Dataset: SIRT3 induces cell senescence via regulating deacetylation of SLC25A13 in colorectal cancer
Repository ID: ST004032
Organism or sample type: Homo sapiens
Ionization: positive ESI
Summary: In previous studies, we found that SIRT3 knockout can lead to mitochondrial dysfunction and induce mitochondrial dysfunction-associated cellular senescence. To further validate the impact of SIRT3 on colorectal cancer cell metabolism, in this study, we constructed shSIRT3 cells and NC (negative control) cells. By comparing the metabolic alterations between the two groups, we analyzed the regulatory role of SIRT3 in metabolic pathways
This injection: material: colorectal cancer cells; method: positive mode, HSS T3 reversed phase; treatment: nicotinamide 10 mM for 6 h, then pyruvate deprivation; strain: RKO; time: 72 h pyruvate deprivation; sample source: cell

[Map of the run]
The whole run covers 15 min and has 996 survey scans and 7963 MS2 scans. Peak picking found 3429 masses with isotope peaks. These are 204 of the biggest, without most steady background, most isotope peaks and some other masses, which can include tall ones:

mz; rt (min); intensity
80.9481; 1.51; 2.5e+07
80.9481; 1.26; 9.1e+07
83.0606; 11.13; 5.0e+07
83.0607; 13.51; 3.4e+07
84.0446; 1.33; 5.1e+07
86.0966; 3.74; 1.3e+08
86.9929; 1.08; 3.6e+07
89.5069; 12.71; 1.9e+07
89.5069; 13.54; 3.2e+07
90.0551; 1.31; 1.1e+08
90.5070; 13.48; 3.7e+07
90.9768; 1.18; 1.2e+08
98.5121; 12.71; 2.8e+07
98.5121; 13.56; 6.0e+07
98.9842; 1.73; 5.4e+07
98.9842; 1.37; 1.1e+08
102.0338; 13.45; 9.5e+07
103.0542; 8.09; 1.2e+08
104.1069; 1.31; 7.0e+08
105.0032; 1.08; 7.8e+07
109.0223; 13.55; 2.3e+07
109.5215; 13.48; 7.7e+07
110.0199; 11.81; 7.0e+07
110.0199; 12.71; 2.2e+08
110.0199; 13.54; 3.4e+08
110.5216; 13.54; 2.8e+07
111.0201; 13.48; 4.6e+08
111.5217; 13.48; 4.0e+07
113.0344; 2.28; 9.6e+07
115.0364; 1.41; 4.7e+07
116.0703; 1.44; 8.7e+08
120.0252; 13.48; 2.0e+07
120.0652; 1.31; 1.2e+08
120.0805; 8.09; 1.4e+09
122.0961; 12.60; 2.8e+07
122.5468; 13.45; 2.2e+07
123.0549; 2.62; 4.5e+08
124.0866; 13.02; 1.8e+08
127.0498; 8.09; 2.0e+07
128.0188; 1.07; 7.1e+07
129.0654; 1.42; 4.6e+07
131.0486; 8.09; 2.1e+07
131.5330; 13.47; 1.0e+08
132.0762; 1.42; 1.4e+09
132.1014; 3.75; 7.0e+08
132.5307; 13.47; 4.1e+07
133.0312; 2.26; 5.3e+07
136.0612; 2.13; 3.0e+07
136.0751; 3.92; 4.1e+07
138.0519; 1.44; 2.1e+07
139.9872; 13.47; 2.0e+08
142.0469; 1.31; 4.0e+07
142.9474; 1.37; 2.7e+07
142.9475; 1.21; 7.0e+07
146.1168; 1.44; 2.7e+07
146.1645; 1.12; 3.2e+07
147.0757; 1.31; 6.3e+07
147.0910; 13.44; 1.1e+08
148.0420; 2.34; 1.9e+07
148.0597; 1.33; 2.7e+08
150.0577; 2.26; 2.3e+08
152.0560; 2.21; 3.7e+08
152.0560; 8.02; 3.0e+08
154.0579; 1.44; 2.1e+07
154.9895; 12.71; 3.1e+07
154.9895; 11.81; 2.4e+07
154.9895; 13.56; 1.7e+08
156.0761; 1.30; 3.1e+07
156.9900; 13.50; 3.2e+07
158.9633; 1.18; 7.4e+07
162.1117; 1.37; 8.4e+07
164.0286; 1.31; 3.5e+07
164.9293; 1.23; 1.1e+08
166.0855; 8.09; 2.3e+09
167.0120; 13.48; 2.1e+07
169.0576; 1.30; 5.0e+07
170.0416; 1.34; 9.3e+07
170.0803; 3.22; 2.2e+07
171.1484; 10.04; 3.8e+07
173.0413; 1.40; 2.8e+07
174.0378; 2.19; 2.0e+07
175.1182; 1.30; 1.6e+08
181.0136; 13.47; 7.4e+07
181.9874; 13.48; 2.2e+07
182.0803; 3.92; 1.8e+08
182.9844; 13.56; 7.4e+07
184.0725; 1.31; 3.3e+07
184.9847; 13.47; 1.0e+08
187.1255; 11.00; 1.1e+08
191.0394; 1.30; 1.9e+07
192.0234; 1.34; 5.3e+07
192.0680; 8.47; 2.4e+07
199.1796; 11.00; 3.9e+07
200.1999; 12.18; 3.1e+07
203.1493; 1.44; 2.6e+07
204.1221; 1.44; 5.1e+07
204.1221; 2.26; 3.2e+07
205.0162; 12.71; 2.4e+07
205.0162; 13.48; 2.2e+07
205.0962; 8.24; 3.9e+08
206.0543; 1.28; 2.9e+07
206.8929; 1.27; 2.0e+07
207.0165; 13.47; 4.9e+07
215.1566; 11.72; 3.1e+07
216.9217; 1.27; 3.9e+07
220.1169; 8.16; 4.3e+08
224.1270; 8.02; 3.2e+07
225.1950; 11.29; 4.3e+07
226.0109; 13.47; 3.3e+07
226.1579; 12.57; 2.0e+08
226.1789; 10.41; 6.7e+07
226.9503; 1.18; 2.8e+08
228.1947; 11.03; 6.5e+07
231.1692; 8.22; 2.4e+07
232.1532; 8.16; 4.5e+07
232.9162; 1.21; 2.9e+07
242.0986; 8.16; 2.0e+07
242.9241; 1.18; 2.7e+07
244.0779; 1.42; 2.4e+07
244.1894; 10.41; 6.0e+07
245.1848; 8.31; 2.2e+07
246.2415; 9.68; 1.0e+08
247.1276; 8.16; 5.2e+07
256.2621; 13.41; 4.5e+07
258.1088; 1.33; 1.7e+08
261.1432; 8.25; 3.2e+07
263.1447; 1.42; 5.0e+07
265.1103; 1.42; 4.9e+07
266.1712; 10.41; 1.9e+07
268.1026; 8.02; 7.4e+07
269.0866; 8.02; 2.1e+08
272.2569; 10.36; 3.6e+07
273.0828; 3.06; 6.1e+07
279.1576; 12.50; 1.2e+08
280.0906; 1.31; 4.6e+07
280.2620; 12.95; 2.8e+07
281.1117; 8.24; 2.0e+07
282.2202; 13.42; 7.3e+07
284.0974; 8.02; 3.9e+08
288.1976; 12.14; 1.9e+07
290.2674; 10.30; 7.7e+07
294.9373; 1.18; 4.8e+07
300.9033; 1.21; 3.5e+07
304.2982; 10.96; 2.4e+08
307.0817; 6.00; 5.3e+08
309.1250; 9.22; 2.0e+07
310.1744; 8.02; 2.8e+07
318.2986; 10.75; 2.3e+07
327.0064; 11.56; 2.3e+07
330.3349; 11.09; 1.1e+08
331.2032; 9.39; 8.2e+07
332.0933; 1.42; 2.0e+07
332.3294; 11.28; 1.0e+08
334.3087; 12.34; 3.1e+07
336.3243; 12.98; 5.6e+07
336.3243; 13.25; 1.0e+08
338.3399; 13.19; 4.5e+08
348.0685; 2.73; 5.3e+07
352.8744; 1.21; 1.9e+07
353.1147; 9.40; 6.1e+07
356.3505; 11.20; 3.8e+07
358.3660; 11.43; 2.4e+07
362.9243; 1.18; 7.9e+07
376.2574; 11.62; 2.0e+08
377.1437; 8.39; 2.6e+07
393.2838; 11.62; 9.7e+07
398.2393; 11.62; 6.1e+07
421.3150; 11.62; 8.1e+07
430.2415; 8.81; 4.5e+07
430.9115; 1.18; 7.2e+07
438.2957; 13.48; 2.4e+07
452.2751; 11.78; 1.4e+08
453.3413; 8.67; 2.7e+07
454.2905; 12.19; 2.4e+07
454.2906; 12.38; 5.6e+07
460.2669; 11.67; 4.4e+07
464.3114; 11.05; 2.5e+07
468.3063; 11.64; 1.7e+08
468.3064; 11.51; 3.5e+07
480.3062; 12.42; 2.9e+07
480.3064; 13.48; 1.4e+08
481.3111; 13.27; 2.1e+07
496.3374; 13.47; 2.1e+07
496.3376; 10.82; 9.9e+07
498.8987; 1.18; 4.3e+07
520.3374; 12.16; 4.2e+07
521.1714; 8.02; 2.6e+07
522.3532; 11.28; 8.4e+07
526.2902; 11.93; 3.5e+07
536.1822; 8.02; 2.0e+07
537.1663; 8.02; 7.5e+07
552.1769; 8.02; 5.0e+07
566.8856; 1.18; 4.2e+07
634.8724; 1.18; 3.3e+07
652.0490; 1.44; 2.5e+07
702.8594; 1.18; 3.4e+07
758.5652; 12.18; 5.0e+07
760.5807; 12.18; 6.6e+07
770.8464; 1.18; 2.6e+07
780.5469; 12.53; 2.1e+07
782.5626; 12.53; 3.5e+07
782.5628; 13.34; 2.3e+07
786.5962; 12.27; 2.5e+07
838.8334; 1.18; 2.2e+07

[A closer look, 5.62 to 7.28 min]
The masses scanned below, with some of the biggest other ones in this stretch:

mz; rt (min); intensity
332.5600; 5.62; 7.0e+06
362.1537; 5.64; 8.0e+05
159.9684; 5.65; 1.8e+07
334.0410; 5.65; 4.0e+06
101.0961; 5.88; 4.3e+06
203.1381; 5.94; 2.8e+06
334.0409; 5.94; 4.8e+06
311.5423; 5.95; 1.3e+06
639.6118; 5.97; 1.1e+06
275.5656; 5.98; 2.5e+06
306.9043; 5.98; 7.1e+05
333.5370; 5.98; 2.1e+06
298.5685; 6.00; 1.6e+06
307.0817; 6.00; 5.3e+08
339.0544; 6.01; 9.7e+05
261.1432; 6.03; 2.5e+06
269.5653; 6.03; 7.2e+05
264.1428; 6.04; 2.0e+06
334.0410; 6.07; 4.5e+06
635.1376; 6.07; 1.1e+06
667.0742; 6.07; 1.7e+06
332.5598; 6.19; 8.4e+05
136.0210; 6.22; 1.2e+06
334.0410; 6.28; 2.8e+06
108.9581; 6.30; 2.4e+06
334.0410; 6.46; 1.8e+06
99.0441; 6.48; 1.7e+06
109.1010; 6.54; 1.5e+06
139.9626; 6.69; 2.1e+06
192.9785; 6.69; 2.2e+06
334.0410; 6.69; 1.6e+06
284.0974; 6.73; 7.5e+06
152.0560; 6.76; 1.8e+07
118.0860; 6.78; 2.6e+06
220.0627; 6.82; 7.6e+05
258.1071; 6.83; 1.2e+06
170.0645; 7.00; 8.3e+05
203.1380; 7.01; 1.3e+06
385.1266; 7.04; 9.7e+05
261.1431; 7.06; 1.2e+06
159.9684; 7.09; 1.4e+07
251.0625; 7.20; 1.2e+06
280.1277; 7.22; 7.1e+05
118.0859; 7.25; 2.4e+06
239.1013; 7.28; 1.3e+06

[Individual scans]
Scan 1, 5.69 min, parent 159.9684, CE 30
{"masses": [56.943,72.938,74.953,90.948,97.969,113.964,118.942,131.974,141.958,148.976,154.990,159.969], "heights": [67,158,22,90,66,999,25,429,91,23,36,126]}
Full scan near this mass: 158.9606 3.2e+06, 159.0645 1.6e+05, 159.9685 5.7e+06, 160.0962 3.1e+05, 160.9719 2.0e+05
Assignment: Likely inorganic or metal-containing ion.

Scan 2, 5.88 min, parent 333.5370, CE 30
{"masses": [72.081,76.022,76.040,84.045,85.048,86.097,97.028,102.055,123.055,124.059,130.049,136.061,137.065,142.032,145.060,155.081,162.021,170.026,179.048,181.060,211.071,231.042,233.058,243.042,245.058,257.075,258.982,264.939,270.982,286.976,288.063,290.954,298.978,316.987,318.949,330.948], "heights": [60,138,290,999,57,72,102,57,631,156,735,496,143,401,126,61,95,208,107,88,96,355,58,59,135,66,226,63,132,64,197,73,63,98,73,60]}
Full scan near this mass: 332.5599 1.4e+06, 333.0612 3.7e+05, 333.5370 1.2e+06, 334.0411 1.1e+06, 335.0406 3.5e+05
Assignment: Small ions: 130.049 C5H8NO3+, 123.055 C6H7N2O+, 102.055 C4H8NO2+, 97.028 C5H5O2+, 86.097 C5H12N+, 84.045 C4H6NO+, 76.040 C2H6NO2+, 72.081 C4H10N+. Formula: undetermined. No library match. The spectrum may be mixed.

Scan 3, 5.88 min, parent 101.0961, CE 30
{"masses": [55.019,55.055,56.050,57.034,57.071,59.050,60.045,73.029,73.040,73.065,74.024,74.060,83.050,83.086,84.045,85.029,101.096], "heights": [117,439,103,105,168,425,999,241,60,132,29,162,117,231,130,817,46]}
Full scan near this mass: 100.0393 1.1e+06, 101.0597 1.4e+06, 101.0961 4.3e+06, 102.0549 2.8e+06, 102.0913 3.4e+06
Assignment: The ion is C6H13O+. Some main peaks are unassigned, so the spectrum may be mixed.

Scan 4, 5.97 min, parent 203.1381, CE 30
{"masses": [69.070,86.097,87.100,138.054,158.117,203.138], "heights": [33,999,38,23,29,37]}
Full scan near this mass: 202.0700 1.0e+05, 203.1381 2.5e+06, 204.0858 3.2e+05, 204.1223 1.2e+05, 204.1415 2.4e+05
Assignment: The ion is C9H19N2O3+.
Peak formulas, by exact mass: 86.097 = C5H12N+; 203.138 = C9H19N2O3+ precursor

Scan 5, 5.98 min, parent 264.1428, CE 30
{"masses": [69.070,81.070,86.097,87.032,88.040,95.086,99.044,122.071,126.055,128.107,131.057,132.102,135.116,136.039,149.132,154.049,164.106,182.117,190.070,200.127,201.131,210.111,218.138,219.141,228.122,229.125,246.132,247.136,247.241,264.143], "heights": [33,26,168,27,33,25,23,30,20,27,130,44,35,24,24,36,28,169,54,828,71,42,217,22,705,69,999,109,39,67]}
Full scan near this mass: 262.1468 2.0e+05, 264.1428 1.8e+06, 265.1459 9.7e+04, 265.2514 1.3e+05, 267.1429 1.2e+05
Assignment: Ion C11H22NO6+, likely [M+H]+ of C11H21NO6; structure open.
Peak formulas, by exact mass: 86.097 = C5H12N+; 132.102 = C6H14NO2+; 182.117 = C10H16NO2+; 190.070 = C7H12NO5+ loss of C4H10O; 200.127 = C10H18NO3+ loss of CH2O2 + H2O; 218.138 = C10H20NO4+ loss of CH2O2; 228.122 = C11H18NO4+ loss of 2 H2O; 246.132 = C11H20NO5+ loss of H2O; 264.143 = C11H22NO6+ precursor
Structure candidates for C11H21NO6 [M+H]+, most likely first: CC(C)CC(NCC(=O)C(O)C(O)CO)C(=O)O, p=0.19; CC(C)CC(NCC1(O)OCC(O)C1O)C(=O)O (in silico), p=0.11; CCC(C)C(NCC(=O)C(O)C(O)CO)C(=O)O, p=0.04; none of these, p=0.66

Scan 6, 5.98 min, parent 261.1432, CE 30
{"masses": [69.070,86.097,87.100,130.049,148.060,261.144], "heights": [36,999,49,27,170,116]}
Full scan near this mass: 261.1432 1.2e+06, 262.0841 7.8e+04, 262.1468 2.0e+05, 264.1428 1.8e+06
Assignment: Likely Leu-Glu, CC(C)CC(N)C(=O)NC(CCC(=O)O)C(=O)O or a close isomer (C11H20N2O5, [M+H]+).
Peak formulas, by exact mass: 86.097 = C5H12N+; 148.060 = C5H10NO4+; 261.144 = C11H21N2O5+ precursor

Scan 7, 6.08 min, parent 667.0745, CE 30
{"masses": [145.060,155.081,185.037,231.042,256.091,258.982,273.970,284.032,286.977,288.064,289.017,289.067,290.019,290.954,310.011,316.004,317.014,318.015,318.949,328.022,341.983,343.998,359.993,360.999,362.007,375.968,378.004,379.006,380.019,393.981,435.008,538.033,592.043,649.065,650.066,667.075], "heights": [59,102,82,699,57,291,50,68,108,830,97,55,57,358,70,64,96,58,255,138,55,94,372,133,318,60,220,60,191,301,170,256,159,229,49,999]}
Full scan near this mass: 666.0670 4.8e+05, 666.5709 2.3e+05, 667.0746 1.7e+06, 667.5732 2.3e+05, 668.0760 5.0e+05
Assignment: C17H21F2N6O20+ fits the precursor's mass; [M+H]+ of C17H20F2N6O20. Structure not assigned.
Peak formulas, by exact mass: 145.060 = C5H9N2O3+; 155.081 = C7H11N2O2+; 185.037 = C4H7F2N2O4+; 288.064 = C7H12F2N3O7+; 290.954 = C4HF2N2O11+; 316.004 = C9H6N3O10+; 318.949 = C5HF2N2O12+; 592.043 = C15H16F2N5O18+ loss of C2H5NO2; 649.065 = C17H19F2N6O19+ loss of H2O; 667.075 = C17H21F2N6O20+ precursor

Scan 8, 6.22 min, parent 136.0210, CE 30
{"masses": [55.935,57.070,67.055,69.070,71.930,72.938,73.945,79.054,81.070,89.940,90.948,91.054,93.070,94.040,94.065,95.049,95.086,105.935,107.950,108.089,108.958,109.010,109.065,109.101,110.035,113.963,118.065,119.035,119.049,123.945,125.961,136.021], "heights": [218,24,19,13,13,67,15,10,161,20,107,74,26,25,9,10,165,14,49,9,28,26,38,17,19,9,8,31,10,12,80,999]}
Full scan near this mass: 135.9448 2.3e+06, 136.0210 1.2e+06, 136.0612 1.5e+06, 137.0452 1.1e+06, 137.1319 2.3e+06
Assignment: Ion formula probably C7H6NS+. The call may need more than this one scan. The spectrum may be mixed.

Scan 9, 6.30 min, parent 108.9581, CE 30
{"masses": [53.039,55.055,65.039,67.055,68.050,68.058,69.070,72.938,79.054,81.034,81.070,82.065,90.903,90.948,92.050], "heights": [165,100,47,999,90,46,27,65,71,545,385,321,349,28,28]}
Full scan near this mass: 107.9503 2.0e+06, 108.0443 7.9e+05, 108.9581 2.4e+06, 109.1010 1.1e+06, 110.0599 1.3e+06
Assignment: Formula: undetermined. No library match. The spectrum may be mixed.

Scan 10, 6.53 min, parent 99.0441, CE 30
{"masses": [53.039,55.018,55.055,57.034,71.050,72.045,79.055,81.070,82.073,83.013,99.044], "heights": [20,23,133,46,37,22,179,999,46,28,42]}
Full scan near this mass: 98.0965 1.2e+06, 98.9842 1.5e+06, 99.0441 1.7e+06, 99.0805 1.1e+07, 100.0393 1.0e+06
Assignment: Ion C5H7O2+, likely [M+H]+ of C5H6O2; structure open. Some main peaks are unassigned, so the spectrum may be mixed. The spectrum may be mixed.

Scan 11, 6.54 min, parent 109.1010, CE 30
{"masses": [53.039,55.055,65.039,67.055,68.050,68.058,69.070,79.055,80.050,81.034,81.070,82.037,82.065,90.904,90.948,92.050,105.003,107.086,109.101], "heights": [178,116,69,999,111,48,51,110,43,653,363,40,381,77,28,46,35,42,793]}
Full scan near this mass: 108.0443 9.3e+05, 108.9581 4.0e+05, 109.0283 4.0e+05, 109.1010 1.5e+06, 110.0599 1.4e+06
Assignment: The ion is C8H13+.
Peak formulas, by exact mass: 53.039 = C4H5+ loss of C4H8; 55.055 = C4H7+ loss of C4H6; 65.039 = C5H5+ loss of C3H8; 67.055 = C5H7+ loss of C3H6; 69.070 = C5H9+ loss of C3H4; 79.055 = C6H7+ loss of C2H6; 81.070 = C6H9+ loss of C2H4; 109.101 = C8H13+ precursor

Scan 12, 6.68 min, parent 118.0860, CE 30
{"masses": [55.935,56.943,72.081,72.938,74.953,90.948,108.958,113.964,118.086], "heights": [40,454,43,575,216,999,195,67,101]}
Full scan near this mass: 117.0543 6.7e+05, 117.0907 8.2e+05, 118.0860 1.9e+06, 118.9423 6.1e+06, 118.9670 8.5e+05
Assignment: Likely inorganic or metal-containing ion.

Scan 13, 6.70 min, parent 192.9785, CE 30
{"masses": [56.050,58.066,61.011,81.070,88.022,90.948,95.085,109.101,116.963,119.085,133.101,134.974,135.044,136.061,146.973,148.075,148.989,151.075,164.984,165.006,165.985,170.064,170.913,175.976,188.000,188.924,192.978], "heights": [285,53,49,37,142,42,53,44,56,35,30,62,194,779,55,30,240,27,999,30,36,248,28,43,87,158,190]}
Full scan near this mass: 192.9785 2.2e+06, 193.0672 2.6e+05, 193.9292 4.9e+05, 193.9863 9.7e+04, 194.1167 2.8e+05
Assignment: Likely iron adduct ion: FeC4H9O5+.

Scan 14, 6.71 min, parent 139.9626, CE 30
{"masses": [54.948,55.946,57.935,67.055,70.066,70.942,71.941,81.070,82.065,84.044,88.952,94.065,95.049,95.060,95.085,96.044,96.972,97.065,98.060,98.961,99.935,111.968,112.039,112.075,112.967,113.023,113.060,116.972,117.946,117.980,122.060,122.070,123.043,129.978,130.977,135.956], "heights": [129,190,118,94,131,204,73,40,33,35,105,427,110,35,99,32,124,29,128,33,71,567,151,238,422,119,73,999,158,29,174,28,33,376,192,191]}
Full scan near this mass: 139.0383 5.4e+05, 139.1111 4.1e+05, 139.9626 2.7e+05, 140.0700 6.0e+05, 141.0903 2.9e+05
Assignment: Likely inorganic or metal-containing ion. The spectrum may be mixed.

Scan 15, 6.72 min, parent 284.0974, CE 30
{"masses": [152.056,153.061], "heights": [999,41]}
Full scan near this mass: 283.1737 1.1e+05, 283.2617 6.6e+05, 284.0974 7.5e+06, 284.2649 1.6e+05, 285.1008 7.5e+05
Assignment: Ion C10H14N5O5+, likely [M+H]+ of C10H13N5O5; structure open.
Peak formulas, by exact mass: 152.056 = C5H6N5O+
Structure candidates for C10H13N5O5 [M+H]+, most likely first: Guanosine, Nc1nc2c(ncn2C2OC(CO)C(O)C2O)c(=O)[nH]1, p=0.13; Nc1c2ncn(C3OC(CO)C(O)C3O)c2nc[n+]1[O-], p=0.05; none of these, p=0.82

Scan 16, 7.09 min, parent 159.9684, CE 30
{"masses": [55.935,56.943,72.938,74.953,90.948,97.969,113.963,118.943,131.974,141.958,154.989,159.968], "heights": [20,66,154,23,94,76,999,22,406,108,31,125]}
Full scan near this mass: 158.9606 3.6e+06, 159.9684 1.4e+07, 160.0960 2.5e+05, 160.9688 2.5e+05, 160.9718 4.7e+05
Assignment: Likely inorganic or metal-containing ion.

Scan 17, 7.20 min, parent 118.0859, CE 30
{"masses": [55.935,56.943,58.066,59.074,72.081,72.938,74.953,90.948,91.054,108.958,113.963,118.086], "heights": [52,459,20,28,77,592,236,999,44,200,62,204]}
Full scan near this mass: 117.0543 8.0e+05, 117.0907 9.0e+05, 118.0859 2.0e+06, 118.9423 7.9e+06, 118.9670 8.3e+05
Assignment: Likely inorganic or metal-containing ion.

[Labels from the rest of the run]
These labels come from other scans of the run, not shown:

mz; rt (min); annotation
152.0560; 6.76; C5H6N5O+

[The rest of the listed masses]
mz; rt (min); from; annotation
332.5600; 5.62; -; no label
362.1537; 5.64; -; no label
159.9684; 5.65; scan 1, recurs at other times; probably an inorganic or metal-containing ion (perhaps background, or a peak's tail)
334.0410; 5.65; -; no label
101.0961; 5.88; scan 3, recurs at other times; probably C6H13O+ (the spectrum may be mixed) (perhaps background, or a peak's tail)
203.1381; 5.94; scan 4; C9H19N2O3+
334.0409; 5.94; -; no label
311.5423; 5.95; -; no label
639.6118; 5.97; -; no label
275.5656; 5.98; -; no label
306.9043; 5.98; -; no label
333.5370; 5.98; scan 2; no label
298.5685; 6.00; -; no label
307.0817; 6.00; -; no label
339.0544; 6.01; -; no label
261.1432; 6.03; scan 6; likely Leu-Glu or an isomer, C11H20N2O5 [M+H]+
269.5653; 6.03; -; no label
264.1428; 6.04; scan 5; probably C11H21NO6 [M+H]+
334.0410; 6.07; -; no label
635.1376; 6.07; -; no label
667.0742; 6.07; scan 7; probably C17H20F2N6O20 [M+H]+
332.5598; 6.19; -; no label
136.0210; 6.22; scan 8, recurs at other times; tentatively C7H6NS+ (the spectrum may be mixed) (perhaps background, or a peak's tail)
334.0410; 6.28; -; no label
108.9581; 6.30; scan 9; no label
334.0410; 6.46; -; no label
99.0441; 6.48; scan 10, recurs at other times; probably C5H6O2 [M+H]+ (the spectrum may be mixed) (perhaps background, or a peak's tail)
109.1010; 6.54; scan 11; C8H13+
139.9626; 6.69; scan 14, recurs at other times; probably an inorganic or metal-containing ion (perhaps background, or a peak's tail)
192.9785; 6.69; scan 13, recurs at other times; probably an iron adduct ion (perhaps background, or a peak's tail)
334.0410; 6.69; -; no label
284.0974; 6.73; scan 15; probably C10H13N5O5 [M+H]+
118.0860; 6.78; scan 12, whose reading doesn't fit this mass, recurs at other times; no label (perhaps background, or a peak's tail)
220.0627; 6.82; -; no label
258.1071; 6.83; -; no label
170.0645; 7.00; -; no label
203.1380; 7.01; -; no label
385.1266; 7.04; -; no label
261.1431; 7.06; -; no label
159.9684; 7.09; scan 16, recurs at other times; probably an inorganic or metal-containing ion (perhaps background, or a peak's tail)
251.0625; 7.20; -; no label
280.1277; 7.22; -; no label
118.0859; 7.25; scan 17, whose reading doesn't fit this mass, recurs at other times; no label (perhaps background, or a peak's tail)
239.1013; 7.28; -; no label